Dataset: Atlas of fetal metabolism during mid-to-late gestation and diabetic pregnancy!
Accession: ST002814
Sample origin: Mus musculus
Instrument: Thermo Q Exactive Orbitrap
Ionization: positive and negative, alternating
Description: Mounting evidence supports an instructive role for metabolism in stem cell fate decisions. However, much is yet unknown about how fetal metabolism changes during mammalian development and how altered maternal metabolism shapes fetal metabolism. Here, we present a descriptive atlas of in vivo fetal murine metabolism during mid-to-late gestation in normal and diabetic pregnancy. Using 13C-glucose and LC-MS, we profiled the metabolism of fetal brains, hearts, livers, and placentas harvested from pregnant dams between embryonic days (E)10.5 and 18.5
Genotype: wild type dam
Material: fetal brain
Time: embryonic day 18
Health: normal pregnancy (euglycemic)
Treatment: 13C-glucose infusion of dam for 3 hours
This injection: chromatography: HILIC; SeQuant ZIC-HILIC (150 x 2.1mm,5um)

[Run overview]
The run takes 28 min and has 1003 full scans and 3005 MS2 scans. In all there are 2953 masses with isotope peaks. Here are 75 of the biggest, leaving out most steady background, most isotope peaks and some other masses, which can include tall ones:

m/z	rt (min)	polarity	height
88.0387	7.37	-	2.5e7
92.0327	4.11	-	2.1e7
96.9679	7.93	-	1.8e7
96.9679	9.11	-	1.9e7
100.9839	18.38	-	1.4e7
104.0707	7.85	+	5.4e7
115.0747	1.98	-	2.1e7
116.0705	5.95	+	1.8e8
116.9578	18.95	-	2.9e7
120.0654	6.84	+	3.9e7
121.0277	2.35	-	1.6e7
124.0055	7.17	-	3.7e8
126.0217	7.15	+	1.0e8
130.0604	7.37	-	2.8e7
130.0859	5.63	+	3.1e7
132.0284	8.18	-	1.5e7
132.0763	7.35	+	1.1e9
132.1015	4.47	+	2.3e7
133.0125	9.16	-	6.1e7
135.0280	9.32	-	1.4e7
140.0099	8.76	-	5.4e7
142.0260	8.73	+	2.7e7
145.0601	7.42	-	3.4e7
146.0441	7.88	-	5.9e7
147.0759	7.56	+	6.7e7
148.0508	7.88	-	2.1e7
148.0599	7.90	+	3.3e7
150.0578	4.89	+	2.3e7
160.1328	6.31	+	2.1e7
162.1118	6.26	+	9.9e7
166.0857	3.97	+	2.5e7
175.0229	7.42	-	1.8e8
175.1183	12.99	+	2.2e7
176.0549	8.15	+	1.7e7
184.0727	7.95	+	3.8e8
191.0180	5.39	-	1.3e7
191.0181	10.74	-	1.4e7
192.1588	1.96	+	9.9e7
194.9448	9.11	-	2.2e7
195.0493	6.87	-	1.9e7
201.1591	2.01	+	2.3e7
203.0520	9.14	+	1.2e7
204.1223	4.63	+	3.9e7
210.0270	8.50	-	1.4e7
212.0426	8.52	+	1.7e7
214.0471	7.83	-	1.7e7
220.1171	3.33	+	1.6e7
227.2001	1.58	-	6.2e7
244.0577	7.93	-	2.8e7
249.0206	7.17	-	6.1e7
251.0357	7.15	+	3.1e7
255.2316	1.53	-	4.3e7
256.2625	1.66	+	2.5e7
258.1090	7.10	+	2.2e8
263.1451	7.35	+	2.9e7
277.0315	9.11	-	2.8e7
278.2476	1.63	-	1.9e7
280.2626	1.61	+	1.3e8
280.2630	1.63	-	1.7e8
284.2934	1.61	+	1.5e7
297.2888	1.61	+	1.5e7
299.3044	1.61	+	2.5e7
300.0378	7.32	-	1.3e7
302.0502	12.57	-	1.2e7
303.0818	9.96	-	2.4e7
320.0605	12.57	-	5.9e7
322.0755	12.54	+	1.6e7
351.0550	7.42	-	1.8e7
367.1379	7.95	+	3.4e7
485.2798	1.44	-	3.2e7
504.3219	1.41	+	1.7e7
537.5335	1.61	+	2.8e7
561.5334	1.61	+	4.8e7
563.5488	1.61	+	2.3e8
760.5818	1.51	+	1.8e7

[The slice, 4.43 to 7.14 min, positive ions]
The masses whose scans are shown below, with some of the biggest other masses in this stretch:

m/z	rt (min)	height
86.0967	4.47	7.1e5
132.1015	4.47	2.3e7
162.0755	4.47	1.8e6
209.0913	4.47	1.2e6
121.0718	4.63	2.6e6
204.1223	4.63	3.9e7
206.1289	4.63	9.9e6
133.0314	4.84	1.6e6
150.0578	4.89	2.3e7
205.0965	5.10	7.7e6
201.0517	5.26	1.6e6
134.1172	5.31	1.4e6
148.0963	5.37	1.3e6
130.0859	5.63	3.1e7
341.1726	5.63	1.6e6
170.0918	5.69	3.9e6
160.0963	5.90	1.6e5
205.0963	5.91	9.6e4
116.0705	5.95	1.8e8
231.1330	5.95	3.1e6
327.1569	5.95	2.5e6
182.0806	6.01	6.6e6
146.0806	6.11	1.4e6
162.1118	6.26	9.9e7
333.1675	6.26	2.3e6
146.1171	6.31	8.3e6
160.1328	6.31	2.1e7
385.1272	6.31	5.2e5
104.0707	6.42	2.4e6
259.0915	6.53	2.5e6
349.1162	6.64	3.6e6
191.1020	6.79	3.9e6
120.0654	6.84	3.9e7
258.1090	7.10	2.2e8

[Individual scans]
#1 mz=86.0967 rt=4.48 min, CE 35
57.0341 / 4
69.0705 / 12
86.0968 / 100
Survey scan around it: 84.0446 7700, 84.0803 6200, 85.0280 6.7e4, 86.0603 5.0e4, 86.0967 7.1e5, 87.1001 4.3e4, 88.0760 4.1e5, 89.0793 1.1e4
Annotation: Composition C5H12N+; not identified further. May be an in-source fragment. Estimated probability 0.96.

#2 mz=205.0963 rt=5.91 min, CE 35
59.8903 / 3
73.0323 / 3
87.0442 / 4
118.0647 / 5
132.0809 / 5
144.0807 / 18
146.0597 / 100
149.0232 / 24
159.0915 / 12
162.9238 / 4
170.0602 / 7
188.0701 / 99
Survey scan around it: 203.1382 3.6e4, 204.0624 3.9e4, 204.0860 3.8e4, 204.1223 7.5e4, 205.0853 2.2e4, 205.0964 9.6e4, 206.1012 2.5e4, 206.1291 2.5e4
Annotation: Putatively Tryptophan (C11H12N2O2, [M+H]+): NC(Cc1c[nH]c2ccccc12)C(=O)O Could also be O=C(O)CNCc1c[nH]c2ccccc12. Class: Organoheterocyclic compounds > Indoles and derivatives.

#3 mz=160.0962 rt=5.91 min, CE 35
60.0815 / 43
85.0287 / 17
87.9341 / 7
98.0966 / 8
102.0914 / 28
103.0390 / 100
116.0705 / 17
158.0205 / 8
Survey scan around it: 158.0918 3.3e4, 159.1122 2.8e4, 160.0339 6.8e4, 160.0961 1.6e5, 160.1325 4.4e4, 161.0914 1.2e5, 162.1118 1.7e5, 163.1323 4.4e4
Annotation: Composition C7H14NO3+; not identified further. Estimated probability 0.99.
Candidates, with the chance of each: C[N+](C)(C)CC(O)C(=O)C=O as [M]+ (in silico) (22%) | 3-Dehydrocarnitine, C[N+](C)(C)CC(=O)CC(=O)O as [M+H]+ (3%) | something else (75%)

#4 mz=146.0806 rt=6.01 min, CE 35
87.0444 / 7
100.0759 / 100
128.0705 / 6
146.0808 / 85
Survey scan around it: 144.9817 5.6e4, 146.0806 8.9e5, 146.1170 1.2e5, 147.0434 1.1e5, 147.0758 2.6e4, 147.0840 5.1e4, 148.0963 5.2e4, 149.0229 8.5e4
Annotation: Peaks explained: 128.0705 C6H10NO2+, 100.0759 C5H10NO+, 87.0444 C4H7O2+. Likely formula C6H11NO3 ([M+H]+, ion C6H12NO3+). Estimated probability 0.96. Class: Carboxylic acids and derivatives.
Candidates for C6H11NO3 [M+H]+, with the chance of each: CN1CC(O)CC1C(=O)O (30%) | O=C(O)C1CCC(O)CN1 (9%) | something else (61%)

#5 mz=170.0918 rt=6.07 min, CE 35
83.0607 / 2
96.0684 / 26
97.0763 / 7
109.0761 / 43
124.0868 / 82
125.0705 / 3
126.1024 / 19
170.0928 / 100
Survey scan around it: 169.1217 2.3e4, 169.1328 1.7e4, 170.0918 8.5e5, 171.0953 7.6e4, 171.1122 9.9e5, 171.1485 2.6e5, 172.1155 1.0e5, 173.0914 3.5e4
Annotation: The precursor loses CH2O2 (formic acid (or H2O + CO)) to 124.0868. 3-methylhistidine, C7H11N3O2, [M+H]+, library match (level 2). SMILES n1(C)cncc1CC(N)C(=O)O

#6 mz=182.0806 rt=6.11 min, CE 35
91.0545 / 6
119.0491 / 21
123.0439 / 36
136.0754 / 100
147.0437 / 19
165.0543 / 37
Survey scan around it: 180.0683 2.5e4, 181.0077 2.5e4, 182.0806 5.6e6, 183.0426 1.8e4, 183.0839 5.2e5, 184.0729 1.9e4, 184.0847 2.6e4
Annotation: Neutral formula C9H11NO3 ([M+H]+); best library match Tyrosine, SMILES NC(Cc1ccc(O)cc1)C(=O)O. Belongs to Organic acids and derivatives > Carboxylic acids and derivatives.

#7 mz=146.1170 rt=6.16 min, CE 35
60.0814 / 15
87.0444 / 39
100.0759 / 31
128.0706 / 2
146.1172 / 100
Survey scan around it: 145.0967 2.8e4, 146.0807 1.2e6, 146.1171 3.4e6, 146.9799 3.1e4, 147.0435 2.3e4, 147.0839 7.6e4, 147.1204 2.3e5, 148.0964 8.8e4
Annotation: Composition C7H16NO2+; not identified further. Estimated probability 1.00.
Candidates for C7H16NO2 [M]+, with the chance of each: Acetylcholine, CC(=O)OCC[N+](C)(C)C (42%) | Deoxycarnitine, C[N+](C)(C)CCCC(=O)O (13%) | something else (45%)

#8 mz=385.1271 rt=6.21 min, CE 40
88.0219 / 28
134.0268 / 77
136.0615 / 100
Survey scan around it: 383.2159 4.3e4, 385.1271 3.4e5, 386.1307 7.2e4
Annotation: C14H20N6O5S, seen as [M+H]+; assigned to S-adenosylhomocysteine, Nc1ncnc2c1ncn2C1OC(CSCCC(N)C(=O)O)C(O)C1O. Estimated probability 0.91. Class: 5'-deoxyribonucleosides.
Candidates for C14H20N6O5S [M+H]+, with the chance of each: S-adenosylhomocysteine, Nc1ncnc2c1ncn2C1OC(CSCCC(N)C(=O)O)C(O)C1O (91%) | something else (9%)

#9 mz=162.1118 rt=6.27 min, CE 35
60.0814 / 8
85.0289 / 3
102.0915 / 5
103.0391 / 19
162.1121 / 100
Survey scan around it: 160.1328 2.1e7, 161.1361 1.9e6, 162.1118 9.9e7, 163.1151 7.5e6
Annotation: Composition C7H16NO3+; not identified further. Estimated probability 1.00.

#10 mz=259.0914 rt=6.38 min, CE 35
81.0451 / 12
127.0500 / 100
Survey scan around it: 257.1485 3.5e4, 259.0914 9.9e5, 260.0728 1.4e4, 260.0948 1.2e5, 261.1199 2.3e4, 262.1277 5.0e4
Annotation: Fragments: 127.0500 C5H7N2O2+, 81.0451 C4H5N2+. Likely formula C10H14N2O6 ([M+H]+, ion C10H15N2O6+). Estimated probability 0.97.
Candidates for C10H14N2O6 [M+H]+, with the chance of each: Imidazoleacetic acid riboside, O=C(O)Cc1cn(C2OC(CO)C(O)C2O)cn1 (45%) | something else (55%)

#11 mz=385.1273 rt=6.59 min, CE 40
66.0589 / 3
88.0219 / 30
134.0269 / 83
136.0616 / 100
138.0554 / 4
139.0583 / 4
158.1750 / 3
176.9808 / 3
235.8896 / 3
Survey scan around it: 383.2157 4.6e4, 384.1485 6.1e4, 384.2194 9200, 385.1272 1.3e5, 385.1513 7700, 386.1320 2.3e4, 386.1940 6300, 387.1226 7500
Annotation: Peaks explained: 139.0583 C8H11S+, 134.0269 C4H8NO2S+, 88.0219 C3H6NS+. C14H20N6O5S, seen as [M+H]+; assigned to S-adenosylhomocysteine, Nc1ncnc2c1ncn2C1OC(CSCCC(N)C(=O)O)C(O)C1O. Estimated probability 0.90. Class: 5'-deoxyribonucleosides.
Candidates for C14H20N6O5S [M+H]+, with the chance of each: S-adenosylhomocysteine, Nc1ncnc2c1ncn2C1OC(CSCCC(N)C(=O)O)C(O)C1O (90%) | something else (10%)

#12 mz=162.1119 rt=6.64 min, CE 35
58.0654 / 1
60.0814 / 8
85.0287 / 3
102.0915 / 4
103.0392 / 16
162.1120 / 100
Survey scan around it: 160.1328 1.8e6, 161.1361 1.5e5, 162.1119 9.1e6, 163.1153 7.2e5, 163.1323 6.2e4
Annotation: Composition C7H16NO3+; not identified further. Estimated probability 1.00.

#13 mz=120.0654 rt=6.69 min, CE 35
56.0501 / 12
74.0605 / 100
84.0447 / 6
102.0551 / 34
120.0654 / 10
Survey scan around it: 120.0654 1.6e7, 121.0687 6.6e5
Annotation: Likely formula C4H9NO3 ([M+H]+, ion C4H10NO3+). Estimated probability 1.00. Class: Carboxylic acids and derivatives.
Candidates for C4H9NO3 [M+H]+, with the chance of each: threonine, CC(O)C(N)C(=O)O (16%) | something else (84%)

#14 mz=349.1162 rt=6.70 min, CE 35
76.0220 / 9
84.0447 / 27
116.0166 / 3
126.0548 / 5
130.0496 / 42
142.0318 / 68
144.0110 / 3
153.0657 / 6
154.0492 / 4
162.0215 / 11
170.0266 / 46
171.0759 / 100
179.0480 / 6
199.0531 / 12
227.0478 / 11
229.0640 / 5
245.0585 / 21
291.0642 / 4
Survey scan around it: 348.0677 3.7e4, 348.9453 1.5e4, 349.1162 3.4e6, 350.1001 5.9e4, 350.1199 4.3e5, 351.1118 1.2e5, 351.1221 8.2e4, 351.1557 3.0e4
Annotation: Peaks explained: 245.0585 C9H13N2O4S+, 171.0759 C7H11N2O3+, 170.0266 C7H8NO2S+, 142.0318 C6H8NOS+, 130.0496 C5H8NO3+, 84.0447 C4H6NO+. Likely formula C12H20N4O6S ([M+H]+, ion C12H21N4O6S+). Estimated probability 0.96.

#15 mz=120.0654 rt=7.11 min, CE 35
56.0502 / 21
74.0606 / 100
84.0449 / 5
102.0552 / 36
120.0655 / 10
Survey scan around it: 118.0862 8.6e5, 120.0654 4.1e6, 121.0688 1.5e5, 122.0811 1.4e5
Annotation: Likely formula C4H9NO3 ([M+H]+, ion C4H10NO3+). Estimated probability 1.00. Class: Carboxylic acids and derivatives.
Candidates for C4H9NO3 [M+H]+, with the chance of each: threonine, CC(O)C(N)C(=O)O (16%) | something else (84%)

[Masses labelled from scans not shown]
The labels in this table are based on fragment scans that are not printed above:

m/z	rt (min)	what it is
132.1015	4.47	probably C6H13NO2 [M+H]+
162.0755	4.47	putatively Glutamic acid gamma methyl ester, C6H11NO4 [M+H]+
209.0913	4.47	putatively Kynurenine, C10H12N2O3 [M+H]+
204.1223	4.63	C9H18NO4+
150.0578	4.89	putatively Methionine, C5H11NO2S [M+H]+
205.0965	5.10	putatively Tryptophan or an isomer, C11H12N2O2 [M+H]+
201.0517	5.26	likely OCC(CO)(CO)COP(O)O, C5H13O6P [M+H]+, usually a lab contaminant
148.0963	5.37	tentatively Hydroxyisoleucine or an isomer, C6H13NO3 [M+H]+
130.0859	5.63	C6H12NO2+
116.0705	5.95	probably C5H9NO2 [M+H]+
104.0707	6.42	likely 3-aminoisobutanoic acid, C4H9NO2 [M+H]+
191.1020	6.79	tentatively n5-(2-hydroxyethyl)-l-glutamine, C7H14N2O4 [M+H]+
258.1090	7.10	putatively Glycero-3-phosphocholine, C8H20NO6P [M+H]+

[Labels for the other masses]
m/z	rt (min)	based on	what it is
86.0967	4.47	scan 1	probably C5H12N+
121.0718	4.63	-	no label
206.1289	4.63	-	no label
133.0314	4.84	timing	probably [M+H-NH3]+ of the molecule that gives 150.0578 (putatively Methionine)
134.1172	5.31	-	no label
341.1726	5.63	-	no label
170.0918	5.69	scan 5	putatively 3-methylhistidine, C7H11N3O2 [M+H]+
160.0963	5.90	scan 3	C7H14NO3+
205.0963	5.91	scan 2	putatively Tryptophan or an isomer, C11H12N2O2 [M+H]+
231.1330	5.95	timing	probably [2M+H]+ of the molecule that gives 116.0705 (C5H9NO2)
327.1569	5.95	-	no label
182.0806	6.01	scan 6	putatively Tyrosine, C9H11NO3 [M+H]+
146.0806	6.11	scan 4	probably C6H11NO3 [M+H]+
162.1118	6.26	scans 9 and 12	C7H16NO3+
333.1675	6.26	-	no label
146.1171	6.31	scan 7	C7H16NO2+
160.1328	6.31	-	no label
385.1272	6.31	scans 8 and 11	S-adenosylhomocysteine, C14H20N6O5S [M+H]+
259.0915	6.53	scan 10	probably C10H14N2O6 [M+H]+
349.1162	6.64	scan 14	probably C12H20N4O6S [M+H]+
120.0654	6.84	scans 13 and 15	probably C4H9NO3 [M+H]+

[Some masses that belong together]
- At 4.89 min, 2 masses probably come from one molecule, putatively Methionine (C5H11NO2S): 150.0578 [M+H]+ and 133.0314 [M+H-NH3]+.
- At 5.95 min, 2 masses probably come from one molecule, C5H9NO2: 116.0705 [M+H]+ and 231.1330 [2M+H]+.